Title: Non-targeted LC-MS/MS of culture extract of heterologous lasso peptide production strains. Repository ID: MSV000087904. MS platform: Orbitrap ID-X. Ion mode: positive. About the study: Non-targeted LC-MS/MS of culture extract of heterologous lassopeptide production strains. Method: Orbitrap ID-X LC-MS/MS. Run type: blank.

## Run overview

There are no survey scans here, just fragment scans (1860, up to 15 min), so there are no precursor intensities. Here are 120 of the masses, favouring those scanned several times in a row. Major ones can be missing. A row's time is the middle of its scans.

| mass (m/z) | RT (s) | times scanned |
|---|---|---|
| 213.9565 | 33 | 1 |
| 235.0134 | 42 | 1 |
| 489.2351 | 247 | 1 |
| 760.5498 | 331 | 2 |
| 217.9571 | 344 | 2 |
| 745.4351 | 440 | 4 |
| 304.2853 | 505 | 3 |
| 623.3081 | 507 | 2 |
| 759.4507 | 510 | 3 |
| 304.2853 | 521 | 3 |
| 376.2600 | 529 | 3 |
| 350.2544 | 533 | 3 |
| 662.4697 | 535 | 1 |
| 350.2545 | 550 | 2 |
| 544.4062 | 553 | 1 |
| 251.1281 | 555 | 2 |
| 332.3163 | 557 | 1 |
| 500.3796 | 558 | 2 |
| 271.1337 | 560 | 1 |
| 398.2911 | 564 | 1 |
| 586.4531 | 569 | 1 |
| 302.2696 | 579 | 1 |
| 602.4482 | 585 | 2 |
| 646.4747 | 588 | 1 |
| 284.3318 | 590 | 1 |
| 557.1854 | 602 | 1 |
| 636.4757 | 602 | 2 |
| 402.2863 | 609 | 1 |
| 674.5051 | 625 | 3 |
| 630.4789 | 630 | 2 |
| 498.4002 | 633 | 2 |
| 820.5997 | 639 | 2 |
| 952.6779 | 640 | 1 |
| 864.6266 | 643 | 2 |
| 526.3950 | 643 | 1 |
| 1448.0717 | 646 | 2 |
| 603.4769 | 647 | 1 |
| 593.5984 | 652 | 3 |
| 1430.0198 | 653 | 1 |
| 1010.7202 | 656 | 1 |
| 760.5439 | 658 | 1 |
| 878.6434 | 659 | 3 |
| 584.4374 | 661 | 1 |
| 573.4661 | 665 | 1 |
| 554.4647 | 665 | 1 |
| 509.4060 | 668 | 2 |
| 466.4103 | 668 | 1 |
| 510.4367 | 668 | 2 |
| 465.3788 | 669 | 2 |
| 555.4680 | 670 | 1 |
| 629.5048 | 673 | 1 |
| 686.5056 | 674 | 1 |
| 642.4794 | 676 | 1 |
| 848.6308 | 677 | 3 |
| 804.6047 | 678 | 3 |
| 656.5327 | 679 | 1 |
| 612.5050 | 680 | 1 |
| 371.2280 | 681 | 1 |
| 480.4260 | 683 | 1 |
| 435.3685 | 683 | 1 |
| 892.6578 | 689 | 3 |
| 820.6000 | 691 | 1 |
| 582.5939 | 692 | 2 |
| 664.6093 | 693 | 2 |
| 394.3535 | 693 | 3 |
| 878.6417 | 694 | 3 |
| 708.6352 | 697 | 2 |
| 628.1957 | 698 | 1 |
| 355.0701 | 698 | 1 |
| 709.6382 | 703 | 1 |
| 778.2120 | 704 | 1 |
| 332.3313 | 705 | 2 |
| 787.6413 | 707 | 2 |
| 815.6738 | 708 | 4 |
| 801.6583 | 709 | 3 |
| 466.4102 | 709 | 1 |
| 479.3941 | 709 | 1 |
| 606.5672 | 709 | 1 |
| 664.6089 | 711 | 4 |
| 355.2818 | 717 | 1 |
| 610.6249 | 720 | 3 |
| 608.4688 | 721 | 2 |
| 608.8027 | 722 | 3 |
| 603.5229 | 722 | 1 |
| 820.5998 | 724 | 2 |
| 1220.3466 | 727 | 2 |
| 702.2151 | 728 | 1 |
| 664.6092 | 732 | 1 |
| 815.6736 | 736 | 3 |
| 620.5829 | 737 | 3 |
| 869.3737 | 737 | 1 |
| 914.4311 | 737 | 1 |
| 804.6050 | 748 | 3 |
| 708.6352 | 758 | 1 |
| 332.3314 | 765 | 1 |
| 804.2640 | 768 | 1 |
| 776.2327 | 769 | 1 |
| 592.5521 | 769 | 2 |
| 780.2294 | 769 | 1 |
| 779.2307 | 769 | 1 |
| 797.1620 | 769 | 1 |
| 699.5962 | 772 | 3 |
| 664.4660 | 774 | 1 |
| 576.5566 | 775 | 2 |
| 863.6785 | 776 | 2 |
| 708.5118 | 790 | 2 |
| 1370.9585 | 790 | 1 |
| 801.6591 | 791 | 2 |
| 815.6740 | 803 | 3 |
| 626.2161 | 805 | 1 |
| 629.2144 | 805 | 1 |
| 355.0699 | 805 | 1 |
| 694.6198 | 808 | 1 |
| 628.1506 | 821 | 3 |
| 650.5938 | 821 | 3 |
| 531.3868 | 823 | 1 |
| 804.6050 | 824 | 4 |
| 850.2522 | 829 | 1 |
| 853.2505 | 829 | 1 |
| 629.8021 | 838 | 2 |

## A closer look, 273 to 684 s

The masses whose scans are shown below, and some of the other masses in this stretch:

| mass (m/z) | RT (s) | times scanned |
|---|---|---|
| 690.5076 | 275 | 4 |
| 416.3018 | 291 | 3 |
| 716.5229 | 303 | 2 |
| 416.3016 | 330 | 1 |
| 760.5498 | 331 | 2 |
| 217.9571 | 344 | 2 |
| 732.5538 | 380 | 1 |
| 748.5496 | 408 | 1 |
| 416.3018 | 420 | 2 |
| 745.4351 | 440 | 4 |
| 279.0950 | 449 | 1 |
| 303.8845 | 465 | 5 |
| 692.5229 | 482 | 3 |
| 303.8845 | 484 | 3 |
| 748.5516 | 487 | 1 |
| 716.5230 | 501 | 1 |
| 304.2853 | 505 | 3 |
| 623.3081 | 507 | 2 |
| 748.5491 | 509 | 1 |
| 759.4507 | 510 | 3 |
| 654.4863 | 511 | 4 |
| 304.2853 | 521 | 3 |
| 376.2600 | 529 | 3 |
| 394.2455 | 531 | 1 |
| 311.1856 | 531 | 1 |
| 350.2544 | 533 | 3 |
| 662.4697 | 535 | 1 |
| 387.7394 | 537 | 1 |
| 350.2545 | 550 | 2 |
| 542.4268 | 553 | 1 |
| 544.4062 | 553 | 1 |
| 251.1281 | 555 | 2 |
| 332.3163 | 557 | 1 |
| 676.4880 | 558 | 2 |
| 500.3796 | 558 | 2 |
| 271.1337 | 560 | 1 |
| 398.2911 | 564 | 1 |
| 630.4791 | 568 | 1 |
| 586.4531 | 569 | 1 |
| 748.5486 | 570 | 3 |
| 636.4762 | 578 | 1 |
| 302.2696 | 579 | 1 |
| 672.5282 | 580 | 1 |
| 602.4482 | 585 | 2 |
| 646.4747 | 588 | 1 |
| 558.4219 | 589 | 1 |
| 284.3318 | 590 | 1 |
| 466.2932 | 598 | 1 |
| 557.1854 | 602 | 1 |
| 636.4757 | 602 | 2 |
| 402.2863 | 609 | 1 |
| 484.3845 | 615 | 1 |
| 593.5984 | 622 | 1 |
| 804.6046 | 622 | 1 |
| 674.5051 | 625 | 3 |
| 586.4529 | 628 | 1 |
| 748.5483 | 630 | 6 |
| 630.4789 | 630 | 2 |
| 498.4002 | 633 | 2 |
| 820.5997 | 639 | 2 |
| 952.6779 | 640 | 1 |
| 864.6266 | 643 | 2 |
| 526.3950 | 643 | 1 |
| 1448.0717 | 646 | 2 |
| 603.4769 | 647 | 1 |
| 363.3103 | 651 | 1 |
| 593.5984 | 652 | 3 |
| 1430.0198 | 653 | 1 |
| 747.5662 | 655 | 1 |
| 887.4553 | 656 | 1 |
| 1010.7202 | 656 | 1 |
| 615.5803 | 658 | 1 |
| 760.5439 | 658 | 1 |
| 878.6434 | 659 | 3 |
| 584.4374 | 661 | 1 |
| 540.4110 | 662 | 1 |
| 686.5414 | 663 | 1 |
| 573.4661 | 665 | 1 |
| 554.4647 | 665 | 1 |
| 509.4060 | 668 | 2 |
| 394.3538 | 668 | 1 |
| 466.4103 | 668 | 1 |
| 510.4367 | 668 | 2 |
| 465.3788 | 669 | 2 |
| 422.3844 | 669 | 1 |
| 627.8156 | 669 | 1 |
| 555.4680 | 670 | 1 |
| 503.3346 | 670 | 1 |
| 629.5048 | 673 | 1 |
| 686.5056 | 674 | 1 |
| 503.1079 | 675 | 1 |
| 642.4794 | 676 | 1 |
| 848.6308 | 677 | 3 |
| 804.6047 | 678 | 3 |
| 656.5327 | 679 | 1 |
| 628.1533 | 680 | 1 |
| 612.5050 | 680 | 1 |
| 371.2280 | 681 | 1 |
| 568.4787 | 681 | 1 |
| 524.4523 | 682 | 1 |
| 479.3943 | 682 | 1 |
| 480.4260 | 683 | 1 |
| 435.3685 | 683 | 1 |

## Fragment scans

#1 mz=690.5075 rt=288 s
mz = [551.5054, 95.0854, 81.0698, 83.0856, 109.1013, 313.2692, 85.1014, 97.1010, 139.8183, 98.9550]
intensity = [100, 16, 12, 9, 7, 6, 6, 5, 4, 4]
Ion formula C37H73NO8P+; adduct and structure open.

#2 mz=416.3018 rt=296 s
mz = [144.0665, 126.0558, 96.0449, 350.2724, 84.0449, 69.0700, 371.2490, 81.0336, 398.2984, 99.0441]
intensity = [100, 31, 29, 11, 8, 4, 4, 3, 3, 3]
Low-mass fragments fit 96.0449 C5H6NO+, 84.0449 C4H6NO+. Formula: undetermined. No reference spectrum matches.

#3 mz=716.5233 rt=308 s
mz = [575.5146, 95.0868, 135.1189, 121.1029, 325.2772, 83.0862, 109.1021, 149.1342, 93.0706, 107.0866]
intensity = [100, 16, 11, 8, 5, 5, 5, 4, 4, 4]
Best ion formula, uncertain: C39H75NO8P+.
Peak assignments: 83.0862 = C6H11+; 93.0706 = C7H9+; 575.5146 = C34H72O4P+

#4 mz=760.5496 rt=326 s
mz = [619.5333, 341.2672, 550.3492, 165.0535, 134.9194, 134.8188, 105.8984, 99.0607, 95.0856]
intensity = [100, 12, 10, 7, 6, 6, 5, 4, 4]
Best ion formula, uncertain: C41H79NO9P+.

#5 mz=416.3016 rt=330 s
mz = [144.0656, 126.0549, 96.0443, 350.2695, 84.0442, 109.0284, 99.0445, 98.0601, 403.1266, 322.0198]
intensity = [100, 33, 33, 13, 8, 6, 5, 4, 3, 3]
Best ion formula, uncertain: C22H42NO6+.
Peak assignments: 84.0442 = C4H6NO+; 96.0443 = C5H6NO+; 99.0445 = C5H7O2+; 109.0284 = C6H5O2+; 126.0549 = C6H8NO2+; 144.0656 = C6H10NO3+; 350.2695 = C21H36NO3+

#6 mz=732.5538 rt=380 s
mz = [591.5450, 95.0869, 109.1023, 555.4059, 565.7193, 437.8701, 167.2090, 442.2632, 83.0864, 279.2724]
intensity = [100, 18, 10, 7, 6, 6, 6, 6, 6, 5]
A weak lead: PA 37:2, C40H75O8P, [M+NH4]+. A better scan would help confirm this.
Peak assignments: 83.0864 = C6H11+; 591.5450 = C35H76O4P+

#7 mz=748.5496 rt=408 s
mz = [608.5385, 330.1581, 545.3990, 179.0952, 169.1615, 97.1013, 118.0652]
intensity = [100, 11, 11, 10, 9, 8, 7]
Low-mass fragments fit 118.0652 C8H8N+, 97.1013 C7H13+. Formula: undetermined. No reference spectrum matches.

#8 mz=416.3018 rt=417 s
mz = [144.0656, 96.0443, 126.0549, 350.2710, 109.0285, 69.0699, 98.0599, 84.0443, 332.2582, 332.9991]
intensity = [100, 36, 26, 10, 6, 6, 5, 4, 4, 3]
Best ion formula, uncertain: C22H42NO6+.
Peak assignments: 69.0699 = C5H9+; 96.0443 = C5H6NO+; 98.0599 = C5H8NO+; 109.0285 = C6H5O2+; 126.0549 = C6H8NO2+; 144.0656 = C6H10NO3+

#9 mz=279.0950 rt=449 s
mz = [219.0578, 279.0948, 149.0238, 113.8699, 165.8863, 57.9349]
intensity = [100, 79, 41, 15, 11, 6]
Formula candidates: C11H14F3N2O3+ 0.12. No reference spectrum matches.

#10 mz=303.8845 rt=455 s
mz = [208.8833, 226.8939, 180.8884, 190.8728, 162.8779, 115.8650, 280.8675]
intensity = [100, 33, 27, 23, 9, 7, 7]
Reads as inorganic or metal-containing ion.

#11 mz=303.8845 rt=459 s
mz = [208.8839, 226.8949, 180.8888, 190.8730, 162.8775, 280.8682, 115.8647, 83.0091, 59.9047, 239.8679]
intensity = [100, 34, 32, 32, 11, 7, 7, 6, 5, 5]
Reads as inorganic or metal-containing ion.

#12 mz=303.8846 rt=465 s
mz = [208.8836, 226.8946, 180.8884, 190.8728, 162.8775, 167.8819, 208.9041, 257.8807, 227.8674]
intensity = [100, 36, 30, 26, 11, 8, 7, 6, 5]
Reads as inorganic or metal-containing ion.

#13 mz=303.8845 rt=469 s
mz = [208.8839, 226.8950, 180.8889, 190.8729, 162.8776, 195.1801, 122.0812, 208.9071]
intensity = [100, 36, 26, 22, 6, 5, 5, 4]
Reads as inorganic or metal-containing ion.

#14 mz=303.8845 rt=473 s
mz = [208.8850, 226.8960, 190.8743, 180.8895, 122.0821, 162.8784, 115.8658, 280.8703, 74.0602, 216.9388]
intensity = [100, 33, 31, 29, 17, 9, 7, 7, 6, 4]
Reads as inorganic or metal-containing ion.

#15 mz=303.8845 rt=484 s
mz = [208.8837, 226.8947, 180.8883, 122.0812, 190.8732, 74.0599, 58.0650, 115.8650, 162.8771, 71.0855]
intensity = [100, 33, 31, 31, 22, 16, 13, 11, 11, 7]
Reads as inorganic or metal-containing ion.

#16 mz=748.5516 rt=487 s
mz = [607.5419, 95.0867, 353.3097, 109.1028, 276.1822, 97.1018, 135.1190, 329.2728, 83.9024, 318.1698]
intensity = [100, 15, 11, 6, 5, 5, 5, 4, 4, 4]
Best ion formula, uncertain: C40H79NO9P+.
Peak assignments: 97.1018 = C7H13+; 318.1698 = C18H24NO4+; 607.5419 = C35H76O5P+

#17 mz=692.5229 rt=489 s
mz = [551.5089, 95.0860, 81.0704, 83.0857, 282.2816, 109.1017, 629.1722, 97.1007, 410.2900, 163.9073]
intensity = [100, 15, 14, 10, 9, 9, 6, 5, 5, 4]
Ion formula C37H75NO8P+; adduct and structure open. A better scan would help confirm this.

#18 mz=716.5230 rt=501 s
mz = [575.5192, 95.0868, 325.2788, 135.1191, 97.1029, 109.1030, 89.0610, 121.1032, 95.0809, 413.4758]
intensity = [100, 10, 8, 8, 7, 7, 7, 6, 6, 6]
Ion C39H75NO8P+, likely [M+H]+ of C39H74NO8P; structure open.

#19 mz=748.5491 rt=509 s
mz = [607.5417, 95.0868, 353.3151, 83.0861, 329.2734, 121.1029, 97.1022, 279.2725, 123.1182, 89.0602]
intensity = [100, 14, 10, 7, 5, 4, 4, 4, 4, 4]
Best ion formula, uncertain: C40H79NO9P+. Another ion of the same compound would help confirm this.
Peak assignments: 83.0861 = C6H11+; 607.5417 = C35H76O5P+

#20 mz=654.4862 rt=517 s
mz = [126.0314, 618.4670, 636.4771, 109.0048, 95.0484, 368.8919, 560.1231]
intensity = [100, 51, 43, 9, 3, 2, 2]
Ion C37H69NO6P+, likely [M+H]+ of C37H68NO6P; structure open. Likely class: Prenol lipids.
Candidates for C37H68NO6P [M+H]+, with the chance of each: CC(CCC(O)C(O)C(O)COP(=O)(O)CCN)C1CCC2(C)C1CCC1(C)C2CCC2C3(C)CCCC(C)(C)C3CCC21C (in silico) 14%; other 86%
Peak assignments: 109.0048 = C2H6O3P+; 126.0314 = C2H9NO3P+

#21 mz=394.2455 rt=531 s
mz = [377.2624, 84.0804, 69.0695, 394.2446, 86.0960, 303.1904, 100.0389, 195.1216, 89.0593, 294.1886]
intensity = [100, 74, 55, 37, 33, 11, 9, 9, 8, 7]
Low-mass fragments fit 100.0389 C4H6NO2+, 89.0593 C4H9O2+, 86.0960 C5H12N+, 84.0804 C5H10N+, 69.0695 C5H9+. Possible markers: 86.0960 (leucine or isoleucine immonium), 84.0804 (lysine or pipecolate immonium). Formula: undetermined. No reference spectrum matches.

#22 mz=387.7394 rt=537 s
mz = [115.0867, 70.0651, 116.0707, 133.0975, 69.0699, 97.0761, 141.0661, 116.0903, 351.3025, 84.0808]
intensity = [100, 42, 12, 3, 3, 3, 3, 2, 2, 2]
Low-mass fragments fit 116.0707 C5H10NO2+, 115.0867 C5H11N2O+, 70.0651 C4H8N+. Possible markers: 70.0651 (proline immonium). Formula: undetermined. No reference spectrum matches.

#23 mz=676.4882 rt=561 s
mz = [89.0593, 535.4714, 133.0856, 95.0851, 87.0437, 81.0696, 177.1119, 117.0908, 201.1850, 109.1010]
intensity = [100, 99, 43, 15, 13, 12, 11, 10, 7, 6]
[M+NH4]+ of C32H66O13; best candidate, uncertain: CCCCCCCCOCCOCCOCCOCCOCCOCCOCCOCCOCCOCCOCCOCCO. Likely class: Organooxygen compounds.
Candidates for C32H66O13 [M+NH4]+, with the chance of each: CCCCCCCCOCCOCCOCCOCCOCCOCCOCCOCCOCCOCCOCCOCCO 52%; other 48%
Peak assignments: 81.0696 = C6H9+; 87.0437 = C4H7O2+; 89.0593 = C4H9O2+; 95.0851 = C7H11+; 109.1010 = C8H13+; 117.0908 = C6H13O2+; 201.1850 = C12H25O2+

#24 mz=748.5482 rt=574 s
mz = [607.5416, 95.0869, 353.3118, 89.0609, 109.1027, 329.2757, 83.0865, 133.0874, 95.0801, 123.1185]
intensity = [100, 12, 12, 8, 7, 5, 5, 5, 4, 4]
Best ion formula, uncertain: C40H79NO9P+. Another ion of the same compound would help confirm this.
Peak assignments: 607.5416 = C35H76O5P+

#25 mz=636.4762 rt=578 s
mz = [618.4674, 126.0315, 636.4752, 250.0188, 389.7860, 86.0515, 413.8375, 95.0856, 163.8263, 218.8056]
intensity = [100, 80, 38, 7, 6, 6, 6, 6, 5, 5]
Best ion formula, uncertain: C37H67NO5P+. Another ion of the same compound would help confirm this.

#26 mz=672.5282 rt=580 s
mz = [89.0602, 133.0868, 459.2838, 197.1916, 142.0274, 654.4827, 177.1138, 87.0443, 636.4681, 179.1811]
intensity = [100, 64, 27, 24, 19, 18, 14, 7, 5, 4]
Low-mass fragments fit 89.0602 C4H9O2+, 87.0443 C4H7O2+. Possible markers: 89.0602 (polyethylene glycol unit). Formula: undetermined. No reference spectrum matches.

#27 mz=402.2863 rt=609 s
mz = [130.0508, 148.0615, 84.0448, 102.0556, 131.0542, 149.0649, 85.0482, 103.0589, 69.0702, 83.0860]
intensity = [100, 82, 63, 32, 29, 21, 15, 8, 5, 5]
Best ion formula, uncertain: C21H40NO6+. Another ion of the same compound would help confirm this.

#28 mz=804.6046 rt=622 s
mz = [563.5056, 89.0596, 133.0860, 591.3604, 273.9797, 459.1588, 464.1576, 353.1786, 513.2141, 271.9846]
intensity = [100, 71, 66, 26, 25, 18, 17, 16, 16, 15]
Low-mass fragments fit 89.0596 C4H9O2+. Possible markers: 89.0596 (polyethylene glycol unit). Formula: undetermined. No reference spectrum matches.

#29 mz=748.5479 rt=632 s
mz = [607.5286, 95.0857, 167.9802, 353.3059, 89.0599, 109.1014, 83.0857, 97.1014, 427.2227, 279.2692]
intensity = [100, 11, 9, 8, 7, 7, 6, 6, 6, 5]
Best ion formula, uncertain: C40H79NO9P+.
Peak assignments: 83.0857 = C6H11+; 95.0857 = C7H11+; 97.1014 = C7H13+; 109.1014 = C8H13+; 353.3059 = C22H41O3+; 607.5286 = C38H71O5+

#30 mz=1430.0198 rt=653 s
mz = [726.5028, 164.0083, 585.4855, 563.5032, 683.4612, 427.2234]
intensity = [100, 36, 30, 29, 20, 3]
Best ion formula, uncertain: C76H148N2NaO16P2+. Much of the strong signal is not assigned to this ion.

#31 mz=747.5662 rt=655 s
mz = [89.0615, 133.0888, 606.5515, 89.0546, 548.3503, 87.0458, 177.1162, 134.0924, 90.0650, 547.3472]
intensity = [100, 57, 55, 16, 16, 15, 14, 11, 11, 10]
Best ion formula, uncertain: C37H80NO13+. What was isolated is the M+1 isotope of that ion.

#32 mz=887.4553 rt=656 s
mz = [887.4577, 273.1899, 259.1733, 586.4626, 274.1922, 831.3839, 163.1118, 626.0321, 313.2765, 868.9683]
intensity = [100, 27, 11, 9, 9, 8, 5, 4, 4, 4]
Low-mass fragments fit 163.1118 C11H15O+. Formula: undetermined. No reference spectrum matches.

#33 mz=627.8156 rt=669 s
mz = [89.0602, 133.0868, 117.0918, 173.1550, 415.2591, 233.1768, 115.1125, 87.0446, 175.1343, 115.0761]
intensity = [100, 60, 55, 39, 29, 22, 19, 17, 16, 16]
Low-mass fragments fit 89.0602 C4H9O2+, 87.0446 C4H7O2+. Possible markers: 89.0602 (polyethylene glycol unit). Formula: undetermined. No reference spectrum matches.

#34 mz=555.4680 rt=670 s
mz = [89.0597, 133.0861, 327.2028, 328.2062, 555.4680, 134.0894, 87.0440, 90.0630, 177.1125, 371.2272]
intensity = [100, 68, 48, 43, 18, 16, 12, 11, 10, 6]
Ion C29H64NO8+, likely [M+NH4]+ of C29H60O8; structure open. What was isolated is the M+1 isotope of that ion.

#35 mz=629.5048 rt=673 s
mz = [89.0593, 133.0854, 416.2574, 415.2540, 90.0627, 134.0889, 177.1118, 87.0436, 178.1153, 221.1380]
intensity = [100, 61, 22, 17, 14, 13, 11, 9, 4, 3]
Low-mass fragments fit 89.0593 C4H9O2+, 87.0436 C4H7O2+. Possible markers: 89.0593 (polyethylene glycol unit). Formula: undetermined. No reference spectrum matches.

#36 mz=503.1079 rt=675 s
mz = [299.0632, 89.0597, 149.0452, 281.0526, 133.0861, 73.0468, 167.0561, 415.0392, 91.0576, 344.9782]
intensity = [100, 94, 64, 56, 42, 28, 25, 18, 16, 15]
Low-mass fragments fit 167.0561 C6H7N4O2+, 89.0597 C4H9O2+. Possible markers: 89.0597 (polyethylene glycol unit). Formula: undetermined. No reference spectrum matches.

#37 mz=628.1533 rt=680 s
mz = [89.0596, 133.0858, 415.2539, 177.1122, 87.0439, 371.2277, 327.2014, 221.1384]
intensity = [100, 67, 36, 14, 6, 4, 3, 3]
Low-mass fragments fit 89.0596 C4H9O2+, 87.0439 C4H7O2+. Possible markers: 89.0596 (polyethylene glycol unit). Formula: undetermined. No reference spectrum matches.

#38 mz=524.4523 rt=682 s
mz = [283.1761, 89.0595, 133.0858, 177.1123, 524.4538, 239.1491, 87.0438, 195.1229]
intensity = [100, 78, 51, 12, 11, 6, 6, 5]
Ion C28H62NO7+, likely [M+NH4]+ of C28H58O7; structure open.
Candidates for C28H58O7 [M+NH4]+, with the chance of each: CCCCCCCCCCCCCCCCOCCOCCOCCOCCOCCOCCO 45%; CCCCCCCCCCCCCCC(C)OCCOCCOCCOCCOCCOCCO (in silico) 4%; other 51%
Peak assignments: 87.0438 = C4H7O2+; 195.1229 = C8H19O5+; 239.1491 = C10H23O6+; 524.4538 = precursor

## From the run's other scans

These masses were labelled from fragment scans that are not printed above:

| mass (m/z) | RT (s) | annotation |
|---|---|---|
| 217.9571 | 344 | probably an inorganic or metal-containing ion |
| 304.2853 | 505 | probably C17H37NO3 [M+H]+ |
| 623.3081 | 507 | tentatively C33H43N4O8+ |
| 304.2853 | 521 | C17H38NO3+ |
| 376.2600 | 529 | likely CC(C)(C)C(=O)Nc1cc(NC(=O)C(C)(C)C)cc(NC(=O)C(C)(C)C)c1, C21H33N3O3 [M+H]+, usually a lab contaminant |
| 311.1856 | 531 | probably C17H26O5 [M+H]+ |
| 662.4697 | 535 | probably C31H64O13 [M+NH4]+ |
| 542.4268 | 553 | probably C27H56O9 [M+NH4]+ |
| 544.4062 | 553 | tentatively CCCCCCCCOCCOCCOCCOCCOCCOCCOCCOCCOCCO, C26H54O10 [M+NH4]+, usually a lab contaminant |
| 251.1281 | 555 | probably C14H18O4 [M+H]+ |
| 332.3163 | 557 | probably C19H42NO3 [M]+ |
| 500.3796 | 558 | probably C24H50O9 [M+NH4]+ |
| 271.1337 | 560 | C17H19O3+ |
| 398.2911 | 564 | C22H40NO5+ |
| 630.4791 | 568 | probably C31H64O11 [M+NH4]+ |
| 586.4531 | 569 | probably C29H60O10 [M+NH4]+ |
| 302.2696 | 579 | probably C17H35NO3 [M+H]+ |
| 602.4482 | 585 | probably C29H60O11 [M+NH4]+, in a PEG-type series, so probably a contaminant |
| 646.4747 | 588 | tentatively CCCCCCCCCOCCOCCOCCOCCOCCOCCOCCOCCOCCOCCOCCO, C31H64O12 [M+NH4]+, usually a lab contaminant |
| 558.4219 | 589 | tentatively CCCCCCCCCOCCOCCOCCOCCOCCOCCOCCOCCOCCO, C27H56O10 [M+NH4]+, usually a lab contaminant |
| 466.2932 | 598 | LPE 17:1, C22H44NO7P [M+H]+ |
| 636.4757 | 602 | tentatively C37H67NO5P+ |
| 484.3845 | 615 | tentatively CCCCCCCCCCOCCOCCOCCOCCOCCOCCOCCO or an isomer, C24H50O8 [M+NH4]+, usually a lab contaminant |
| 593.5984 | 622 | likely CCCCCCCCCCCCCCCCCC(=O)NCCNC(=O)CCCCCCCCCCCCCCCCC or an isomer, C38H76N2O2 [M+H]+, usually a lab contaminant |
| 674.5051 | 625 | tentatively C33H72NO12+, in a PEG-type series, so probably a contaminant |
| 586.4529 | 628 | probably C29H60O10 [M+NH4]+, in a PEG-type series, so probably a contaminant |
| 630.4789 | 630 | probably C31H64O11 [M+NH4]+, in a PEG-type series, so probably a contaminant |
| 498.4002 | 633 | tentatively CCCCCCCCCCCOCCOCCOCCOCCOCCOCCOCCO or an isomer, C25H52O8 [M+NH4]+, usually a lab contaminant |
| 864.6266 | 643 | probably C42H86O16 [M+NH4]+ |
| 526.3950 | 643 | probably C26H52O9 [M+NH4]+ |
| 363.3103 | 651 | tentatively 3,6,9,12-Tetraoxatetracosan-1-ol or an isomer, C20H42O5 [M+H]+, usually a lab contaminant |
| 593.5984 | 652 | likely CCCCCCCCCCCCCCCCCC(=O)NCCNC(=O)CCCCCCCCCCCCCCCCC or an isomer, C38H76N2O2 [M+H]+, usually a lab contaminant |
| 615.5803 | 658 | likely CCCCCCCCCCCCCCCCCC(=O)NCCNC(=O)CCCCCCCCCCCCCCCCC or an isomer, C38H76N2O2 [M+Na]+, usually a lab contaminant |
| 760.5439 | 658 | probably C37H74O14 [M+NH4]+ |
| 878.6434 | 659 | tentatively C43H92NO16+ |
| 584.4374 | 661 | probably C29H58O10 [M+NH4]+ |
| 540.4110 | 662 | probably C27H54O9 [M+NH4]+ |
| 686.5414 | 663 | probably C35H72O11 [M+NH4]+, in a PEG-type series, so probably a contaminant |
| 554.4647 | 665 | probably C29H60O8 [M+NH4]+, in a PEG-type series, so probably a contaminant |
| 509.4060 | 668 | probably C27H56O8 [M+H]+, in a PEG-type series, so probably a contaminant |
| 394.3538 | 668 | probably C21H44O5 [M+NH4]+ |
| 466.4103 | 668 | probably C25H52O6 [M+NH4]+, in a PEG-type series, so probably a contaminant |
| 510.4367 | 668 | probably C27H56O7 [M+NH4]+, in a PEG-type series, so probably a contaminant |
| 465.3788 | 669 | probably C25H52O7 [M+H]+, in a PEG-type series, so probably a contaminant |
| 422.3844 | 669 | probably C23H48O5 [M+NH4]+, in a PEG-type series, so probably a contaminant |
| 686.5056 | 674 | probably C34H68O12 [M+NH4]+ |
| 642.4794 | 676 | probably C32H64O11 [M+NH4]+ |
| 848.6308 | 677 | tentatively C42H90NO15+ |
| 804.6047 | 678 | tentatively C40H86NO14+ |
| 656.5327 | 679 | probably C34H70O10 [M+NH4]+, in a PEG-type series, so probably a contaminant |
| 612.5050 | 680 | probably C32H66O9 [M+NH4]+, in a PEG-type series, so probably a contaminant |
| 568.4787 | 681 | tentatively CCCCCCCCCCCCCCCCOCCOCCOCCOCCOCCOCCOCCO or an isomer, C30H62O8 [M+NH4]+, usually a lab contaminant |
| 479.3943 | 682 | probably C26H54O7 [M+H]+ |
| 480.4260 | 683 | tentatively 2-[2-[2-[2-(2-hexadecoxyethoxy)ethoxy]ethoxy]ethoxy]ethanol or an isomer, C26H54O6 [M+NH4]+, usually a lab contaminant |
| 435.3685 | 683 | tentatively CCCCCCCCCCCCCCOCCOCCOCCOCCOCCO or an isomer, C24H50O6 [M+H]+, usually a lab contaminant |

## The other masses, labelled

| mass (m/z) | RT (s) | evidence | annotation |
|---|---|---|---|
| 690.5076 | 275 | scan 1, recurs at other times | probably C37H73NO8P+ (perhaps background, or a peak's tail) |
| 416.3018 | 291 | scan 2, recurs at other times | unlabelled (perhaps background, or a peak's tail) |
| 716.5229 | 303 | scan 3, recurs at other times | tentatively C39H75NO8P+ (perhaps background, or a peak's tail) |
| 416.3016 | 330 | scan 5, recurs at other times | tentatively C22H42NO6+ (perhaps background, or a peak's tail) |
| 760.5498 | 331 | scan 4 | tentatively C41H79NO9P+ |
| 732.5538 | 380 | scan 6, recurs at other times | tentatively PA 37:2, C40H75O8P [M+NH4]+ (perhaps background, or a peak's tail) |
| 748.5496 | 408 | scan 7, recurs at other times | unlabelled (perhaps background, or a peak's tail) |
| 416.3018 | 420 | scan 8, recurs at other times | tentatively C22H42NO6+ (perhaps background, or a peak's tail) |
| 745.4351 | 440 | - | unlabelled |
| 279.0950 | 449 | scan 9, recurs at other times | unlabelled (perhaps background, or a peak's tail) |
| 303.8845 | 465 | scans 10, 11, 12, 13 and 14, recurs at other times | probably an inorganic or metal-containing ion (perhaps background, or a peak's tail) |
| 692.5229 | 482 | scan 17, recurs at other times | probably C37H75NO8P+ (perhaps background, or a peak's tail) |
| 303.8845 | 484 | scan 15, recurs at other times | probably an inorganic or metal-containing ion (perhaps background, or a peak's tail) |
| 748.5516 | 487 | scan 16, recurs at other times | tentatively C40H79NO9P+ (perhaps background, or a peak's tail) |
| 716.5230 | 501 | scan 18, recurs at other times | probably C39H74NO8P [M+H]+ (perhaps background, or a peak's tail) |
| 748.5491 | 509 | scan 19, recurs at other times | tentatively C40H79NO9P+ (perhaps background, or a peak's tail) |
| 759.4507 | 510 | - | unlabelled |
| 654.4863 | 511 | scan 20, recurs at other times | probably C37H68NO6P [M+H]+ (perhaps background, or a peak's tail) |
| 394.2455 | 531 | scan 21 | unlabelled |
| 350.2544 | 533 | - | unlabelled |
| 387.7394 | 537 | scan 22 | unlabelled |
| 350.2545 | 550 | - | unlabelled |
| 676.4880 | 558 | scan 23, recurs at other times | tentatively CCCCCCCCOCCOCCOCCOCCOCCOCCOCCOCCOCCOCCOCCOCCO, C32H66O13 [M+NH4]+, usually a lab contaminant (perhaps background, or a peak's tail) |
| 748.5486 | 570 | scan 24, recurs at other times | tentatively C40H79NO9P+ (perhaps background, or a peak's tail) |
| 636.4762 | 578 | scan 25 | tentatively C37H67NO5P+ |
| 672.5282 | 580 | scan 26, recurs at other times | unlabelled (perhaps background, or a peak's tail) |
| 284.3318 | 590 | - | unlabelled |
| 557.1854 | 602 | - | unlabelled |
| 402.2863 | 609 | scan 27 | tentatively C21H40NO6+ |
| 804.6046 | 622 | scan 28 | unlabelled |
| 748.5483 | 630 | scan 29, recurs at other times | tentatively C40H79NO9P+ (perhaps background, or a peak's tail) |
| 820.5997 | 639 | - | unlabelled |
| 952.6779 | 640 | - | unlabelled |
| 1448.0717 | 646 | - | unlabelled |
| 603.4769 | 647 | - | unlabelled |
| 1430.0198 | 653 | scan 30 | tentatively C76H148N2NaO16P2+ (the spectrum may be mixed) |
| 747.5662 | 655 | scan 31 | perhaps an isotope peak of C37H80NO13+ |
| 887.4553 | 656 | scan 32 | unlabelled |
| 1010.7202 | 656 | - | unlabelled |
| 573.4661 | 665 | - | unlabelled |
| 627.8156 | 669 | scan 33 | unlabelled |
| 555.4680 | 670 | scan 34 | perhaps an isotope peak of C29H64NO8+ |
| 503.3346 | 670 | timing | probably [M+K]+ of the molecule that gives 465.3788 (C25H52O7), in a PEG-type series, so probably a contaminant |
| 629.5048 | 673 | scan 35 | unlabelled |
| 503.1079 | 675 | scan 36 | unlabelled |
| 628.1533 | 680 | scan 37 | unlabelled |
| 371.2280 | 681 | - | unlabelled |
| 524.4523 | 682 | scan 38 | probably C28H58O7 [M+NH4]+, in a PEG-type series, so probably a contaminant |

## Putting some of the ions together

- At 669 s, 2 masses probably come from one molecule, C25H52O7, in a PEG-type series, so probably a contaminant: 465.3788 [M+H]+ and 503.3346 [M+K]+.